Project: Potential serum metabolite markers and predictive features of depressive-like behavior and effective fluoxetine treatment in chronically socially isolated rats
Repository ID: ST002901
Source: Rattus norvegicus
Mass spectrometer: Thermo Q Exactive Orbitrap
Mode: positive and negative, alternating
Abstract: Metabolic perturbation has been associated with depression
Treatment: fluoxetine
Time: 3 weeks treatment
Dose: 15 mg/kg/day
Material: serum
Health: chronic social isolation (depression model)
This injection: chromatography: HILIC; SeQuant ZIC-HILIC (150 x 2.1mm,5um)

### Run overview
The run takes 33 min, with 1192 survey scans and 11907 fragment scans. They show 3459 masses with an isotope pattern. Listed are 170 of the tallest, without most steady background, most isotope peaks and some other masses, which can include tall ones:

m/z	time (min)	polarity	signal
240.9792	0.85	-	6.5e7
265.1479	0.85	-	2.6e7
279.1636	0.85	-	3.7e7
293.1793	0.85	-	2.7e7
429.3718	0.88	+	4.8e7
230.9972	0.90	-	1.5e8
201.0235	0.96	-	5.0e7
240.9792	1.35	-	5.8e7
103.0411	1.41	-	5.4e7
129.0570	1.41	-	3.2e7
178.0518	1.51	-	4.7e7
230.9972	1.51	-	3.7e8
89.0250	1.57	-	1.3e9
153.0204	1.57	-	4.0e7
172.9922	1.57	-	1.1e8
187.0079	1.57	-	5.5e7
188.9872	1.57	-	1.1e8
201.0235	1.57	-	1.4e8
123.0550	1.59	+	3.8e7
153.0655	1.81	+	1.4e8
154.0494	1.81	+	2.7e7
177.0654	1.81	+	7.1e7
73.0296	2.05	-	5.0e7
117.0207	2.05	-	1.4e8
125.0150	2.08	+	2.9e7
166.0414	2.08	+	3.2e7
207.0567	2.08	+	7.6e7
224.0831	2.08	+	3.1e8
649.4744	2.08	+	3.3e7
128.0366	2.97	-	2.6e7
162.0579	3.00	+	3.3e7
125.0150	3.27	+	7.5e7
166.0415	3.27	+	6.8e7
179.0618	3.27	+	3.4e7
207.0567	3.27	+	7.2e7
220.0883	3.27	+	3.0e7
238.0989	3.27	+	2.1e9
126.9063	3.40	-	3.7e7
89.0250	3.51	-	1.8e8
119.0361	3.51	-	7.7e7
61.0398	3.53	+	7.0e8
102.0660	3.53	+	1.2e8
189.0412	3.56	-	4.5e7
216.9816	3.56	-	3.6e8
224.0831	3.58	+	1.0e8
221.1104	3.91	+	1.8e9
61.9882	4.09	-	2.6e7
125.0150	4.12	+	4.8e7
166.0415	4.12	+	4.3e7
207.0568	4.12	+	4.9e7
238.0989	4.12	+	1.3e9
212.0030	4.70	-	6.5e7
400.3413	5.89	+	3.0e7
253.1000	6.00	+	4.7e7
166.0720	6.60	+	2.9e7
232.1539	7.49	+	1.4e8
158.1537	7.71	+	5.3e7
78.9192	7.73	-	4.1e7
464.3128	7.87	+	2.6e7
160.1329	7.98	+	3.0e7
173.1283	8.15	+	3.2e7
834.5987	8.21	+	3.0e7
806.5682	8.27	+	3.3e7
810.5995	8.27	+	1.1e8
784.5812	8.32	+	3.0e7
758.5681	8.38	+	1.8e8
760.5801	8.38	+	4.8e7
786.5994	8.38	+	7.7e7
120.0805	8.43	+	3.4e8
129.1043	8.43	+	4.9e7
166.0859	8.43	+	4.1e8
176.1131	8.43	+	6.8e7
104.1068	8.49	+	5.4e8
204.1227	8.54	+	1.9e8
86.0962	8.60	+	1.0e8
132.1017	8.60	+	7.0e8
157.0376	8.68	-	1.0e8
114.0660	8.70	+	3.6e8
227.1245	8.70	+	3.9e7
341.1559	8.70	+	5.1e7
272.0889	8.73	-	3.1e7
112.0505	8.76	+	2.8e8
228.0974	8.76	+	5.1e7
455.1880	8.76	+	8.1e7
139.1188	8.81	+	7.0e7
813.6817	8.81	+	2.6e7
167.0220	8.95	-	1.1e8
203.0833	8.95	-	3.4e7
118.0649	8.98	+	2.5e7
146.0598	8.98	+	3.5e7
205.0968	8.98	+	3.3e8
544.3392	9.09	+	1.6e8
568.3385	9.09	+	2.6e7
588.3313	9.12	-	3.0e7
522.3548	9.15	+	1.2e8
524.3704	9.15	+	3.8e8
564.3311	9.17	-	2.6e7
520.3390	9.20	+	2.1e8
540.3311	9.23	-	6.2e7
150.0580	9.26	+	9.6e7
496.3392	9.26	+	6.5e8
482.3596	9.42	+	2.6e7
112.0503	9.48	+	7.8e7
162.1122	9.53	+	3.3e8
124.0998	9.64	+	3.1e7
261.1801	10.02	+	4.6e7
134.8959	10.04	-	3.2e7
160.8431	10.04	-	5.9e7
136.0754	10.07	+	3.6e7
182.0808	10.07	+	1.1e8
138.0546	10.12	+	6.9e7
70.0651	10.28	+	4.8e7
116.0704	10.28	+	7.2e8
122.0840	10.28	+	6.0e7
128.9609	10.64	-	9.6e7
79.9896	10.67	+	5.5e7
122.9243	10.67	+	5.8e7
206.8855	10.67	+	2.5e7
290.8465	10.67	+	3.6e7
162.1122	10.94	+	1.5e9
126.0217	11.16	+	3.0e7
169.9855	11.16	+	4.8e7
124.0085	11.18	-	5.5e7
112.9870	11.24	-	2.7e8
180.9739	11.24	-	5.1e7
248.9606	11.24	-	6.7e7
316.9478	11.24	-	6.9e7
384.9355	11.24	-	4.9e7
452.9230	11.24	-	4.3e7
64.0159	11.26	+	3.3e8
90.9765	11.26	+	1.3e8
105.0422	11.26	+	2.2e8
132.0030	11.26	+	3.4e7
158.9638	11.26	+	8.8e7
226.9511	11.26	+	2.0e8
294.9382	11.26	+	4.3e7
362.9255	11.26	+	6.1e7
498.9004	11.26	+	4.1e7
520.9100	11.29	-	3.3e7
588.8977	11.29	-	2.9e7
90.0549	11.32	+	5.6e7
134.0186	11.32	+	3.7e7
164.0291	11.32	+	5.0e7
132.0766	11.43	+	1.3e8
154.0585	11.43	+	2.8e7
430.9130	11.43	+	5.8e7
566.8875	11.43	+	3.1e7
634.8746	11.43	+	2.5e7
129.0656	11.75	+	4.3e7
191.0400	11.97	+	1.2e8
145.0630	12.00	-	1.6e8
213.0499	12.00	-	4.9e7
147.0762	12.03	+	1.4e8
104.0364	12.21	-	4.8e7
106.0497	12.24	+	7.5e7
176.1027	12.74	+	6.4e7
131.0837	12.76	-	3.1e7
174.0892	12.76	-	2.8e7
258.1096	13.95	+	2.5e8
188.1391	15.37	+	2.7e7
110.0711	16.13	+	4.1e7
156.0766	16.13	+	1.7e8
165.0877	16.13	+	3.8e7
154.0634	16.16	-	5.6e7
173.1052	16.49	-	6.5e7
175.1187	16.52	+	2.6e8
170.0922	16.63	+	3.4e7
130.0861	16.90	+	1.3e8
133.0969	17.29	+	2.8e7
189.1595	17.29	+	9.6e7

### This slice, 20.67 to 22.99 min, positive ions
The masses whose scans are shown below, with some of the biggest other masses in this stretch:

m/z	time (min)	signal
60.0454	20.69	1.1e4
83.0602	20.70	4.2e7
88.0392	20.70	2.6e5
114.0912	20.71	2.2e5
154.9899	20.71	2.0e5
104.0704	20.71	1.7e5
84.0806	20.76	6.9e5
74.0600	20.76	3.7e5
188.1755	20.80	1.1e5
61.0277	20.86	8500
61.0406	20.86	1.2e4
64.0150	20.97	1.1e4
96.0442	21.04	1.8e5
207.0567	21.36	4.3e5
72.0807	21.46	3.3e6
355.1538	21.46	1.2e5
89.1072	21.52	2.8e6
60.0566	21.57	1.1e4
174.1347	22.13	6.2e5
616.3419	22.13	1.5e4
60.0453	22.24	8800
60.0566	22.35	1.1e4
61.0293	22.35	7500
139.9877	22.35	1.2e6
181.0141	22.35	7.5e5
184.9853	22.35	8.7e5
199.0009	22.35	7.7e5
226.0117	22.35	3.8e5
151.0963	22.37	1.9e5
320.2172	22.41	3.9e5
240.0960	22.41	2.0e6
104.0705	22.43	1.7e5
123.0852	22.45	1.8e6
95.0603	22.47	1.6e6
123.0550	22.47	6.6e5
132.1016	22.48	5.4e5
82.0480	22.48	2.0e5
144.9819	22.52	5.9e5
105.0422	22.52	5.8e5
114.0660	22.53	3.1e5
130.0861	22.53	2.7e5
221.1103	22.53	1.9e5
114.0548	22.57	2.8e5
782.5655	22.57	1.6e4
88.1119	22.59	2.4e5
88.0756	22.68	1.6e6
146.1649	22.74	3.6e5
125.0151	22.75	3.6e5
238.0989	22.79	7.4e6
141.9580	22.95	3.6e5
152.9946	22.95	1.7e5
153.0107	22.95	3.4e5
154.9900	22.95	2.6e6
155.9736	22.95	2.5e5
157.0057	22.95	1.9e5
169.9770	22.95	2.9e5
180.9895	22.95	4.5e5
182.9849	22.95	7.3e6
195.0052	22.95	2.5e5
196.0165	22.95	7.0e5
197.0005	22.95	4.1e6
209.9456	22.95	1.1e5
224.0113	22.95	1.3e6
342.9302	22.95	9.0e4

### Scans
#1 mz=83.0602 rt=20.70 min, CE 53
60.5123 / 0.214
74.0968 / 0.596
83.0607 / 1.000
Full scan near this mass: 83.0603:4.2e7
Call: Ion formula C4H7N2+; adduct and structure open. This scan alone may not settle the call.

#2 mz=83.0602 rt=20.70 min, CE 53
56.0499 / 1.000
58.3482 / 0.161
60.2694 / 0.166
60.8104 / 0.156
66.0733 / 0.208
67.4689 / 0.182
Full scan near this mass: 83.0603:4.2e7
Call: Likely formula C4H6N2 ([M+H]+, ion C4H7N2+). Confidence 0.91.
Structure candidates for C4H6N2 [M+H]+, most likely first: Fomepizole, Cc1cn[nH]c1 0.15; 1-Methylimidazole, Cn1ccnc1 0.03; none of these 0.82
Peak assignments: m/z 56.0499 C3H6N+ loss of HCN

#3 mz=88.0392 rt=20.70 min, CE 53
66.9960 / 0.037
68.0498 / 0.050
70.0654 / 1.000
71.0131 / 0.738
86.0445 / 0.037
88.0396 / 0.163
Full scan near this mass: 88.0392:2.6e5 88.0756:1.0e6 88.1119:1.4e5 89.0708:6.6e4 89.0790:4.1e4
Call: Ion formula C3H6NO2+; adduct and structure open. The spectrum may be mixed.

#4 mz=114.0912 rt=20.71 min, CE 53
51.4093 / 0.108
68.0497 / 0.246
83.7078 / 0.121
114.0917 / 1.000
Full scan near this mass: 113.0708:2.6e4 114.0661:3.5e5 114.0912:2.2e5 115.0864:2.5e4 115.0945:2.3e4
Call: Likely formula C6H11NO ([M+H]+, ion C6H12NO+). This scan alone may not settle the call. Confidence 0.80. The spectrum may be mixed.
Structure candidates, most likely first: Leucine, CC(C)CC(N)C(=O)O as [M+H-H2O]+ 0.09; Caprolactam, OC1=NCCCCC1 as [M+H]+ 0.03; 1-Ethyl-2-pyrrolidinone, CCN1CCCC1=O as [M+H]+ 0.03; none of these 0.85
Peak assignments: m/z 68.0497 C4H6N+ loss of C2H6O; m/z 114.0917 C6H12NO+ (precursor)

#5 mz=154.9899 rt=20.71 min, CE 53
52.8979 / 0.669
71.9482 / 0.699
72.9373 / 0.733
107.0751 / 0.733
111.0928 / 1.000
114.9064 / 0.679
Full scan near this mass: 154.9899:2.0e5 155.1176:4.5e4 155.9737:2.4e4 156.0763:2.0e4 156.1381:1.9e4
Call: Likely inorganic or metal-containing ion. Confidence 0.65.

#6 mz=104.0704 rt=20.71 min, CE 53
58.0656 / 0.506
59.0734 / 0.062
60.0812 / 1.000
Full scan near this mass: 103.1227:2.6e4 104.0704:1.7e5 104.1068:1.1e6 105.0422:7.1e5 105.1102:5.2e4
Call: Likely formula C4H9NO2 ([M+H]+, ion C4H10NO2+). Confidence 0.74. The spectrum may be mixed.
Peak assignments: m/z 58.0656 C3H8N+ loss of CH2O2; m/z 60.0812 C3H10N+ loss of CO2

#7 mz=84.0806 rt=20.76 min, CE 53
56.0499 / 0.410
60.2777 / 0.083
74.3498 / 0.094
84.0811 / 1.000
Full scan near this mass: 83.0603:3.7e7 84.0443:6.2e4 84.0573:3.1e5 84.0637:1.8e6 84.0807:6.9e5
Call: Ion formula C5H10N+; adduct and structure open. This scan alone may not settle the call. Confidence 0.98. The spectrum may be mixed.
Structure candidates for C5H11NO [M+H-H2O]+, most likely first: Prolinol, OCC1CCCN1 0.22; none of these 0.78
Peak assignments: m/z 56.0499 C3H6N+ loss of C2H4; m/z 84.0811 C5H10N+ (precursor)

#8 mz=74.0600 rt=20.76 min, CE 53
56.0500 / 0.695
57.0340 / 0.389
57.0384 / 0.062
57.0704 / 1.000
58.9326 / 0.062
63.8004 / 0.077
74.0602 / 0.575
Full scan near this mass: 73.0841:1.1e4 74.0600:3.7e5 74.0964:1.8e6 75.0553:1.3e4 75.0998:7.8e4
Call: Ion formula probably C3H8NO+. The call may need more than this one scan. Confidence 0.66. The spectrum may be mixed.
Structure candidates for C3H7NO [M+H]+, most likely first: N-Methylacetamide, CNC(C)=O 0.09; Propanamide, CCC(N)=O 0.07; 3-methylaziridin-2-ol, CC1NC1O 0.06; Acetone oxime, CC(C)=NO 0.04; 3-aminoprop-2-en-1-ol, NC=CCO 0.03; none of these 0.71
Peak assignments: m/z 56.0500 C3H6N+ loss of H2O; m/z 57.0340 C3H5O+ loss of NH3; m/z 74.0602 C3H8NO+ (precursor)

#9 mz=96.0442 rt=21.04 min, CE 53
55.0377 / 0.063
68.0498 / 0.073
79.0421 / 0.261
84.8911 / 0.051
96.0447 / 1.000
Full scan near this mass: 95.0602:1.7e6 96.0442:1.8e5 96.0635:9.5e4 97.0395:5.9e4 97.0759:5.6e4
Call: [M+H]+ of C5H5NO; best candidate, uncertain: Pyridine-N-oxide, [O-][n+]1ccccc1. Confidence 0.54.
Structure candidates for C5H5NO [M+H]+, most likely first: Pyridine-N-oxide, [O-][n+]1ccccc1 0.54; N-cyclopenta-2,4-dien-1-ylidenehydroxylamine, ON=C1C=CC=C1 0.10; none of these 0.36
Peak assignments: m/z 68.0498 C4H6N+ loss of CO; m/z 79.0421 C5H5N+•; m/z 96.0447 C5H6NO+ (precursor)

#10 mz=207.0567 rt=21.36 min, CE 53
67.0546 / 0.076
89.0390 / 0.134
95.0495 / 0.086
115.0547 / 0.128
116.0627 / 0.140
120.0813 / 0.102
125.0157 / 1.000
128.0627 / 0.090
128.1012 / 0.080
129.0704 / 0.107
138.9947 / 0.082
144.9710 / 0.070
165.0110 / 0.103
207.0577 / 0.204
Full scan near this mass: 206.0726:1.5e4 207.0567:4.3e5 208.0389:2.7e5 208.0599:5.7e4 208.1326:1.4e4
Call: Formula candidates: C12H12ClO+ 0.86; C11H12O2P+ 0.13. If C12H12ClO+: peaks explained: 165.0110 C9H6ClO+, 138.9947 C7H4ClO+, 129.0704 C10H9+, 125.0157 C7H6Cl+, 115.0547 C9H7+, 95.0495 C6H7O+, 89.0390 C7H5+, 67.0546 C5H7+. Neutral losses: C3H6 to 165.0110.

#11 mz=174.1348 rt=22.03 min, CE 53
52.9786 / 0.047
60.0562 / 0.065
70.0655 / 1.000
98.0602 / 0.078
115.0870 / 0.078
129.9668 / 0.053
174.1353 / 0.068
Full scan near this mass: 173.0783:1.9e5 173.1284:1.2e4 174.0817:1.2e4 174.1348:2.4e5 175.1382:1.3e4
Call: Likely formula C6H15N5O ([M+H]+, ion C6H16N5O+). Confidence 0.97.
Structure candidates for C6H15N5O [M+H]+, most likely first: 2-amino-5-carbamimidamidopentanimidic acid, N=C(N)NCCCC(N)C(N)=O 0.44; none of these 0.56
Peak assignments: m/z 70.0655 C4H8N+ loss of C2H8N4O; m/z 115.0870 C5H11N2O+ loss of CH5N3; m/z 174.1353 C6H16N5O+ (precursor)

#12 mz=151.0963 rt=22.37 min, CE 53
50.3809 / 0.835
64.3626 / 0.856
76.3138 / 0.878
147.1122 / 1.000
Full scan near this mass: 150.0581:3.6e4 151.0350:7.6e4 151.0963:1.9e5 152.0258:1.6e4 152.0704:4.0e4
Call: Ion formula probably C6H15O4+. This scan alone may not settle the call. Much of the strong signal is not assigned to this ion.

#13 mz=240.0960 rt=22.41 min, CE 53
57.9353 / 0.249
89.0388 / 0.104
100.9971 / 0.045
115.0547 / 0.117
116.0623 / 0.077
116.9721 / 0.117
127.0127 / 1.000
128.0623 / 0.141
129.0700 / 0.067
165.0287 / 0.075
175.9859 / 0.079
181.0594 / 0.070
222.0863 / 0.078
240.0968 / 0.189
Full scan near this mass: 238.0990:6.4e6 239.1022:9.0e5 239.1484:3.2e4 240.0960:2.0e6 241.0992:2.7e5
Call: Ion formula C13H17ClNO+; adduct and structure open. What was isolated is the M+2 isotope of that ion.

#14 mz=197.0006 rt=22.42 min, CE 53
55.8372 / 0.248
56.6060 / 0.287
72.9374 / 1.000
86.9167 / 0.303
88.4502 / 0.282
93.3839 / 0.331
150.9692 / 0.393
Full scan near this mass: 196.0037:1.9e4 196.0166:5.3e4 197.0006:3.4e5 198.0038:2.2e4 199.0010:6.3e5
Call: Likely inorganic or metal-containing ion. This scan alone may not settle the call. Confidence 0.78.

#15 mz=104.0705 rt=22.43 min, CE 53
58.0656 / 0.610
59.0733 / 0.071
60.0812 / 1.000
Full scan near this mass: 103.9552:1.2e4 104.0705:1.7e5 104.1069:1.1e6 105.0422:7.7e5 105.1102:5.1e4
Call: Likely formula C4H9NO2 ([M+H]+, ion C4H10NO2+). Confidence 0.74. The spectrum may be mixed.
Peak assignments: m/z 58.0656 C3H8N+ loss of CH2O2; m/z 60.0812 C3H10N+ loss of CO2

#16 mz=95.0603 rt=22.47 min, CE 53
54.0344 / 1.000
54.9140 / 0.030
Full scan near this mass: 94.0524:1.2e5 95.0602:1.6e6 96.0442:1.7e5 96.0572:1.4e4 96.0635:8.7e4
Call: Ion formula C5H7N2+; adduct and structure open. This scan alone may not settle the call. Confidence 0.98.
Peak assignments: m/z 54.0344 C3H4N+ loss of C2H3N

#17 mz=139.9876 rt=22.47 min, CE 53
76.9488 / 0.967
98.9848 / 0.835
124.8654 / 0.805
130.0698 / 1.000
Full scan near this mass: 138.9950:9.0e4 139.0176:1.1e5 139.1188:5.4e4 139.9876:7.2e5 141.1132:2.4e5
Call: Likely inorganic or metal-containing ion. Confidence 0.65.

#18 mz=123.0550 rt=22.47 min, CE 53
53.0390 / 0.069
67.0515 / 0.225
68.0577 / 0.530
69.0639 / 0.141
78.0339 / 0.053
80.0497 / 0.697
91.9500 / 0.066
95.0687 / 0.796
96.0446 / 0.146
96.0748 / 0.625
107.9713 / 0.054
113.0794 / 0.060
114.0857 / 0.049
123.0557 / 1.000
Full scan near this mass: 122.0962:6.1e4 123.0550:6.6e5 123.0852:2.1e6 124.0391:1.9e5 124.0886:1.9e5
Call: Ion formula C6H7N2O+; adduct and structure open. The spectrum may be mixed.

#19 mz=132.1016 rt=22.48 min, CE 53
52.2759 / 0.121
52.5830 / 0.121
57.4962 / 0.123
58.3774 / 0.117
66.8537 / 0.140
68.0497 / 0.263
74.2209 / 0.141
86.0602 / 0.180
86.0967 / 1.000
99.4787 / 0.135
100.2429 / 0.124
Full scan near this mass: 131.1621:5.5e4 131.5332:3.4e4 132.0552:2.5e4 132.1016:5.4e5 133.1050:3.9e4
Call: Likely formula C6H13NO2 ([M+H]+, ion C6H14NO2+). Confidence 0.79. Likely class: Carboxylic acids and derivatives.
Structure candidates for C6H13NO2 [M+H]+, most likely first: Isoleucine, CCC(C)C(N)C(=O)O 0.27; Leucine, CC(C)CC(N)C(=O)O 0.04; none of these 0.69
Peak assignments: m/z 68.0497 C4H6N+; m/z 86.0602 C4H8NO+ loss of C2H6O; m/z 86.0967 C5H12N+ loss of CH2O2

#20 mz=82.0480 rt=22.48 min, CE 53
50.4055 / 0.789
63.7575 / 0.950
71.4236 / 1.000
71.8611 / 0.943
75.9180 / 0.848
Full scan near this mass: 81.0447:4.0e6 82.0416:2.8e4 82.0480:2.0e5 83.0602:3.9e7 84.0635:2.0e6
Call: Ion formula C4H5N2+; adduct and structure open. What was isolated is the M+1 isotope of that ion.

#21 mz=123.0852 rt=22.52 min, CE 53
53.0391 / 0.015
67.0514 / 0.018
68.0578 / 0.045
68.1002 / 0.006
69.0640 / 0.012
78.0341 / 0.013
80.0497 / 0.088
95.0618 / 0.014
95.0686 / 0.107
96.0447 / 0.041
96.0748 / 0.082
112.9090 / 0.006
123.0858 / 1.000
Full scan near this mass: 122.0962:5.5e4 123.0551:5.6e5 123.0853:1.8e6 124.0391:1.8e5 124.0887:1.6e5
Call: Neutral losses: HCN to 96.0748.

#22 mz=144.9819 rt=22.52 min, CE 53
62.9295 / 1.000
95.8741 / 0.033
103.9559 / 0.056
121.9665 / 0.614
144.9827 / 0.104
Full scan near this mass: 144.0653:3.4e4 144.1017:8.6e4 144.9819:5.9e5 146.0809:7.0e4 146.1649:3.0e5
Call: Likely inorganic or metal-containing ion. Confidence 0.80.

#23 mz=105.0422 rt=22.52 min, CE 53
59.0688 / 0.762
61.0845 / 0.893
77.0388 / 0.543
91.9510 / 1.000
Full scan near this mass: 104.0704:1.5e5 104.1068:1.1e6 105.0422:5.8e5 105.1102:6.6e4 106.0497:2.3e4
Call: Ion formula C4H6N2Na+; adduct and structure open. This ion alone may not settle the call.

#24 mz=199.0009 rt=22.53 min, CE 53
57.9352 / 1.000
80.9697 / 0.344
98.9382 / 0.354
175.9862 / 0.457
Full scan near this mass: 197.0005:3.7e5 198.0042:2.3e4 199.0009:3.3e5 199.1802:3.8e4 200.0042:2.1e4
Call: Likely inorganic or metal-containing ion. Confidence 0.65.

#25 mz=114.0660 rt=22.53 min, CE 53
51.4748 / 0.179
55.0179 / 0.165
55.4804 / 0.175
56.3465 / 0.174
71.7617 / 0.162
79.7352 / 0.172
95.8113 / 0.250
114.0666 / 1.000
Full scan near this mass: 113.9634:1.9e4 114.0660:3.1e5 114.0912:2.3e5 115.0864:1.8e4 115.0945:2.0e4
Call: Ion formula probably C4H8N3O+. This scan alone may not settle the call.

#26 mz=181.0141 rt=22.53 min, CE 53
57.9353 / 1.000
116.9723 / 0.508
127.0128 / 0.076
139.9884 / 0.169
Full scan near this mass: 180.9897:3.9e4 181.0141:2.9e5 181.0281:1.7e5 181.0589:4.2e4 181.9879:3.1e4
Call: Likely inorganic or metal-containing ion. Confidence 0.80.

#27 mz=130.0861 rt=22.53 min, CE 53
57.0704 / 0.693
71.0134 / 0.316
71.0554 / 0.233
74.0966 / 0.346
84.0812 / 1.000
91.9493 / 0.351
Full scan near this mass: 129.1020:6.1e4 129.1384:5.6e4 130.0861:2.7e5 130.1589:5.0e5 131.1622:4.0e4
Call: Likely formula C6H11NO2 ([M+H]+, ion C6H12NO2+). Confidence 0.91.
Structure candidates for C6H11NO2 [M+H]+, most likely first: Pipecolic acid, O=C(O)C1CCCCN1 0.21; 2-imino-4-methylpentanoic acid, CC(C)CC(=N)C(=O)O 0.03; none of these 0.76
Peak assignments: m/z 57.0704 C4H9+ loss of C2H3NO2; m/z 71.0134 C3H3O2+ loss of C3H9N; m/z 74.0966 C4H12N+ loss of C2O2; m/z 84.0812 C5H10N+ loss of CH2O2

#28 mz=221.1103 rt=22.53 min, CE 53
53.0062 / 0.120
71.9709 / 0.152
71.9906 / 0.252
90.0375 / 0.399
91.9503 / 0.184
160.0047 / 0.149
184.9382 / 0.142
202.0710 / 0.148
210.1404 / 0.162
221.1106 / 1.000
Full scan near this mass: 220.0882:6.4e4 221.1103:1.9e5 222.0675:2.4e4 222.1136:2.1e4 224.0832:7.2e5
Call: [M+H]+ of C12H16N2S; best candidate, uncertain: Xylazine, Cc1cccc(C)c1NC1=NCCCS1.

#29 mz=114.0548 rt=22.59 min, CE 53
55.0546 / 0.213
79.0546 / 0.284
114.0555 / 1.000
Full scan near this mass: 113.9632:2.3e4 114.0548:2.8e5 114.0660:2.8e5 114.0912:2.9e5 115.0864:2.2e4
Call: Ion formula C5H8NO2+; adduct and structure open. This ion alone may not settle the call. The spectrum may be mixed.

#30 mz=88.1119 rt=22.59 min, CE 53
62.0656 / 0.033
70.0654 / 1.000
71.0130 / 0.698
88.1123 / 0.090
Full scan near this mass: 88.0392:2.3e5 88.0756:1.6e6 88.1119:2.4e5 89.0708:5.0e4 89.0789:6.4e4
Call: Ion formula C5H14N+; adduct and structure open. The spectrum may be mixed.

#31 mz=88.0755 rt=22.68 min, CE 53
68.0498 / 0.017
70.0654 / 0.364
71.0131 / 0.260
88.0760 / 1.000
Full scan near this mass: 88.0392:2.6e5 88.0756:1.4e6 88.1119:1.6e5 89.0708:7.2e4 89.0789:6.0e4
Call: Likely formula C4H9NO ([M+H]+, ion C4H10NO+). Confidence 0.93.
Structure candidates for C4H9NO [M+H]+, most likely first: 2-(1-Aziridinyl)ethanol, OCCN1CC1 0.17; pyrrolidin-3-ol, OC1CCNC1 0.06; Morpholine, C1COCCN1 0.06; 3-aminobutan-2-one, CC(=O)C(C)N 0.04; none of these 0.67
Peak assignments: m/z 70.0654 C4H8N+ loss of H2O; m/z 88.0760 C4H10NO+ (precursor)

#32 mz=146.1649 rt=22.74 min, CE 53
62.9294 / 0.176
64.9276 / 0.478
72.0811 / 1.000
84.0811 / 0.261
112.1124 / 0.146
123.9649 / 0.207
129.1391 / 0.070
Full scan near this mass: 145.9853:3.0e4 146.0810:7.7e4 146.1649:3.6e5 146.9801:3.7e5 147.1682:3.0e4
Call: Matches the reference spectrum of spermidine. Formula C7H19N3, ion [M+H]+, structure NCCCCNCCCN. Belongs to Organonitrogen compounds.
Peak assignments: m/z 72.0811 C4H10N+ from *CCCCN

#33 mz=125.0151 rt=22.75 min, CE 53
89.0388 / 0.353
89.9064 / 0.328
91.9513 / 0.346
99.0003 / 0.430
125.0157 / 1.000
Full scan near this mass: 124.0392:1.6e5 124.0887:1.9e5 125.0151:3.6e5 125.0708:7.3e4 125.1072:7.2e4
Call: Ion formula C7H6Cl+; adduct and structure open. May be an in-source fragment. Confidence 0.97.
Peak assignments: m/z 89.0388 C7H5+ loss of HCl; m/z 99.0003 C5H4Cl+ loss of C2H2; m/z 125.0157 C7H6Cl+ (precursor)

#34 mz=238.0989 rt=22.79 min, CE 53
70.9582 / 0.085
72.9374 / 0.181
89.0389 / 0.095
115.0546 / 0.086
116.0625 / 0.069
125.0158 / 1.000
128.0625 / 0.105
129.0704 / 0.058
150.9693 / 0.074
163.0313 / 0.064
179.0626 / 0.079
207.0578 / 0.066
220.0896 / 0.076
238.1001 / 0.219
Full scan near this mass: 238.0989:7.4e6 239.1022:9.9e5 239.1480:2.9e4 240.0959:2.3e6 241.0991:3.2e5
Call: Ion formula C13H17ClNO+; adduct and structure open. Confidence 1.00. Likely class: Benzene and substituted derivatives.
Peak assignments: m/z 89.0389 C7H5+ loss of C6H12ClNO; m/z 115.0546 C9H7+ loss of C4H10ClNO; m/z 125.0158 C7H6Cl+ loss of C6H11NO; m/z 128.0625 C10H8+•; m/z 129.0704 C10H9+ loss of C3H8ClNO; m/z 163.0313 C10H8Cl+ loss of C3H9NO; m/z 179.0626 C11H12Cl+ loss of C2H5NO; m/z 207.0578 C12H12ClO+ loss of CH5N; m/z 220.0896 C13H15ClN+ loss of H2O; m/z 238.1001 C13H17ClNO+ (precursor)

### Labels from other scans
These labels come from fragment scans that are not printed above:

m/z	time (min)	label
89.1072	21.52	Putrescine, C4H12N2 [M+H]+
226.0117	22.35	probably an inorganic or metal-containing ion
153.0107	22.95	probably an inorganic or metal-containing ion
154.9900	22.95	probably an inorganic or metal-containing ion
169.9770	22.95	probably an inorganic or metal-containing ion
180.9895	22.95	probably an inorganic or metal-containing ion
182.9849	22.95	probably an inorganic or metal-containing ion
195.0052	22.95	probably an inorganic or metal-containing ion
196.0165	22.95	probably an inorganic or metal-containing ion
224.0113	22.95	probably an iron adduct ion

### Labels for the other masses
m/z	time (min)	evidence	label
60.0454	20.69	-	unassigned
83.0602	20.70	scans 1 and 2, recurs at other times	probably C4H6N2 [M+H]+ (perhaps background, or a peak's tail)
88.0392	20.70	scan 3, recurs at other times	probably C3H6NO2+ (the spectrum may be mixed) (perhaps background, or a peak's tail)
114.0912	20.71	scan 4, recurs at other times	probably C6H11NO [M+H]+ (the spectrum may be mixed) (perhaps background, or a peak's tail)
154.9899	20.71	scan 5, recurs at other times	probably an inorganic or metal-containing ion (perhaps background, or a peak's tail)
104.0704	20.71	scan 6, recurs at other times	probably C4H9NO2 [M+H]+ (the spectrum may be mixed) (perhaps background, or a peak's tail)
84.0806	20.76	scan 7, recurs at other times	probably C5H10N+ (the spectrum may be mixed) (perhaps background, or a peak's tail)
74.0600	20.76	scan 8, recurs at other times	tentatively C3H8NO+ (the spectrum may be mixed) (perhaps background, or a peak's tail)
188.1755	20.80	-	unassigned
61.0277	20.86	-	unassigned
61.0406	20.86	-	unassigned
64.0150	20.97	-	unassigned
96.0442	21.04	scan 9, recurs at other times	tentatively Pyridine-N-oxide, C5H5NO [M+H]+ (perhaps background, or a peak's tail)
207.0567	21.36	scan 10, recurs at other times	unassigned (perhaps background, or a peak's tail)
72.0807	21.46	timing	probably [M+H-NH3]+ of the molecule that gives 89.1072 (Putrescine)
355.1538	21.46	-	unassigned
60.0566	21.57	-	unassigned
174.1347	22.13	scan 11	probably C6H15N5O [M+H]+
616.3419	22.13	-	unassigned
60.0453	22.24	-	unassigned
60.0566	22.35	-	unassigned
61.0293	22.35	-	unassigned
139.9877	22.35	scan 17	probably an inorganic or metal-containing ion
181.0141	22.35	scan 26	probably an inorganic or metal-containing ion
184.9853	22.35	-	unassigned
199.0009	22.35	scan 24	probably an inorganic or metal-containing ion
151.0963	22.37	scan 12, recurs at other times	tentatively C6H15O4+ (the spectrum may be mixed) (perhaps background, or a peak's tail)
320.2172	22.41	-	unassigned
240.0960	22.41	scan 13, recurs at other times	perhaps an isotope peak of C13H17ClNO+ (perhaps background, or a peak's tail)
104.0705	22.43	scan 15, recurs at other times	probably C4H9NO2 [M+H]+ (the spectrum may be mixed) (perhaps background, or a peak's tail)
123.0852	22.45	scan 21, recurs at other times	unassigned (perhaps background, or a peak's tail)
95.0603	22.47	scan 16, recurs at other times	probably C5H7N2+ (perhaps background, or a peak's tail)
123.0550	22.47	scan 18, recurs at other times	probably C6H7N2O+ (the spectrum may be mixed) (perhaps background, or a peak's tail)
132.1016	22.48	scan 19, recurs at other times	probably C6H13NO2 [M+H]+ (perhaps background, or a peak's tail)
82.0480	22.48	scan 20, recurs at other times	perhaps an isotope peak of C4H5N2+ (perhaps background, or a peak's tail)
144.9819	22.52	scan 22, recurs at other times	probably an inorganic or metal-containing ion (perhaps background, or a peak's tail)
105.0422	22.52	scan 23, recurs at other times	probably C4H6N2Na+ (perhaps background, or a peak's tail)
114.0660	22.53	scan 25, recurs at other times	tentatively C4H8N3O+ (perhaps background, or a peak's tail)
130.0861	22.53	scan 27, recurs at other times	probably C6H11NO2 [M+H]+ (perhaps background, or a peak's tail)
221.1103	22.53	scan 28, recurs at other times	tentatively Xylazine, C12H16N2S [M+H]+ (perhaps background, or a peak's tail)
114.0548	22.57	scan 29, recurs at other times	probably C5H8NO2+ (the spectrum may be mixed) (perhaps background, or a peak's tail)
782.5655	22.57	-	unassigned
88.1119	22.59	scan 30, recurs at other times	probably C5H14N+ (the spectrum may be mixed) (perhaps background, or a peak's tail)
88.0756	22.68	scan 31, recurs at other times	probably C4H9NO [M+H]+ (perhaps background, or a peak's tail)
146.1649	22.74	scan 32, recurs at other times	putatively spermidine, C7H19N3 [M+H]+ (perhaps background, or a peak's tail)
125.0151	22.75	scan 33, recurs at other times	probably C7H6Cl+ (perhaps background, or a peak's tail)
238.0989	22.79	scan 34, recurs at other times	C13H17ClNO+ (perhaps background, or a peak's tail)
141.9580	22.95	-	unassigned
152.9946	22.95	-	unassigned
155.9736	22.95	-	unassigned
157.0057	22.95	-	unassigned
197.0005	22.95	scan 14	probably an inorganic or metal-containing ion
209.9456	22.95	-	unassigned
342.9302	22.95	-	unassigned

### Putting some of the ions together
- At 21.52 min, 2 masses probably come from one molecule, Putrescine (C4H12N2): 89.1072 [M+H]+ and 72.0807 [M+H-NH3]+.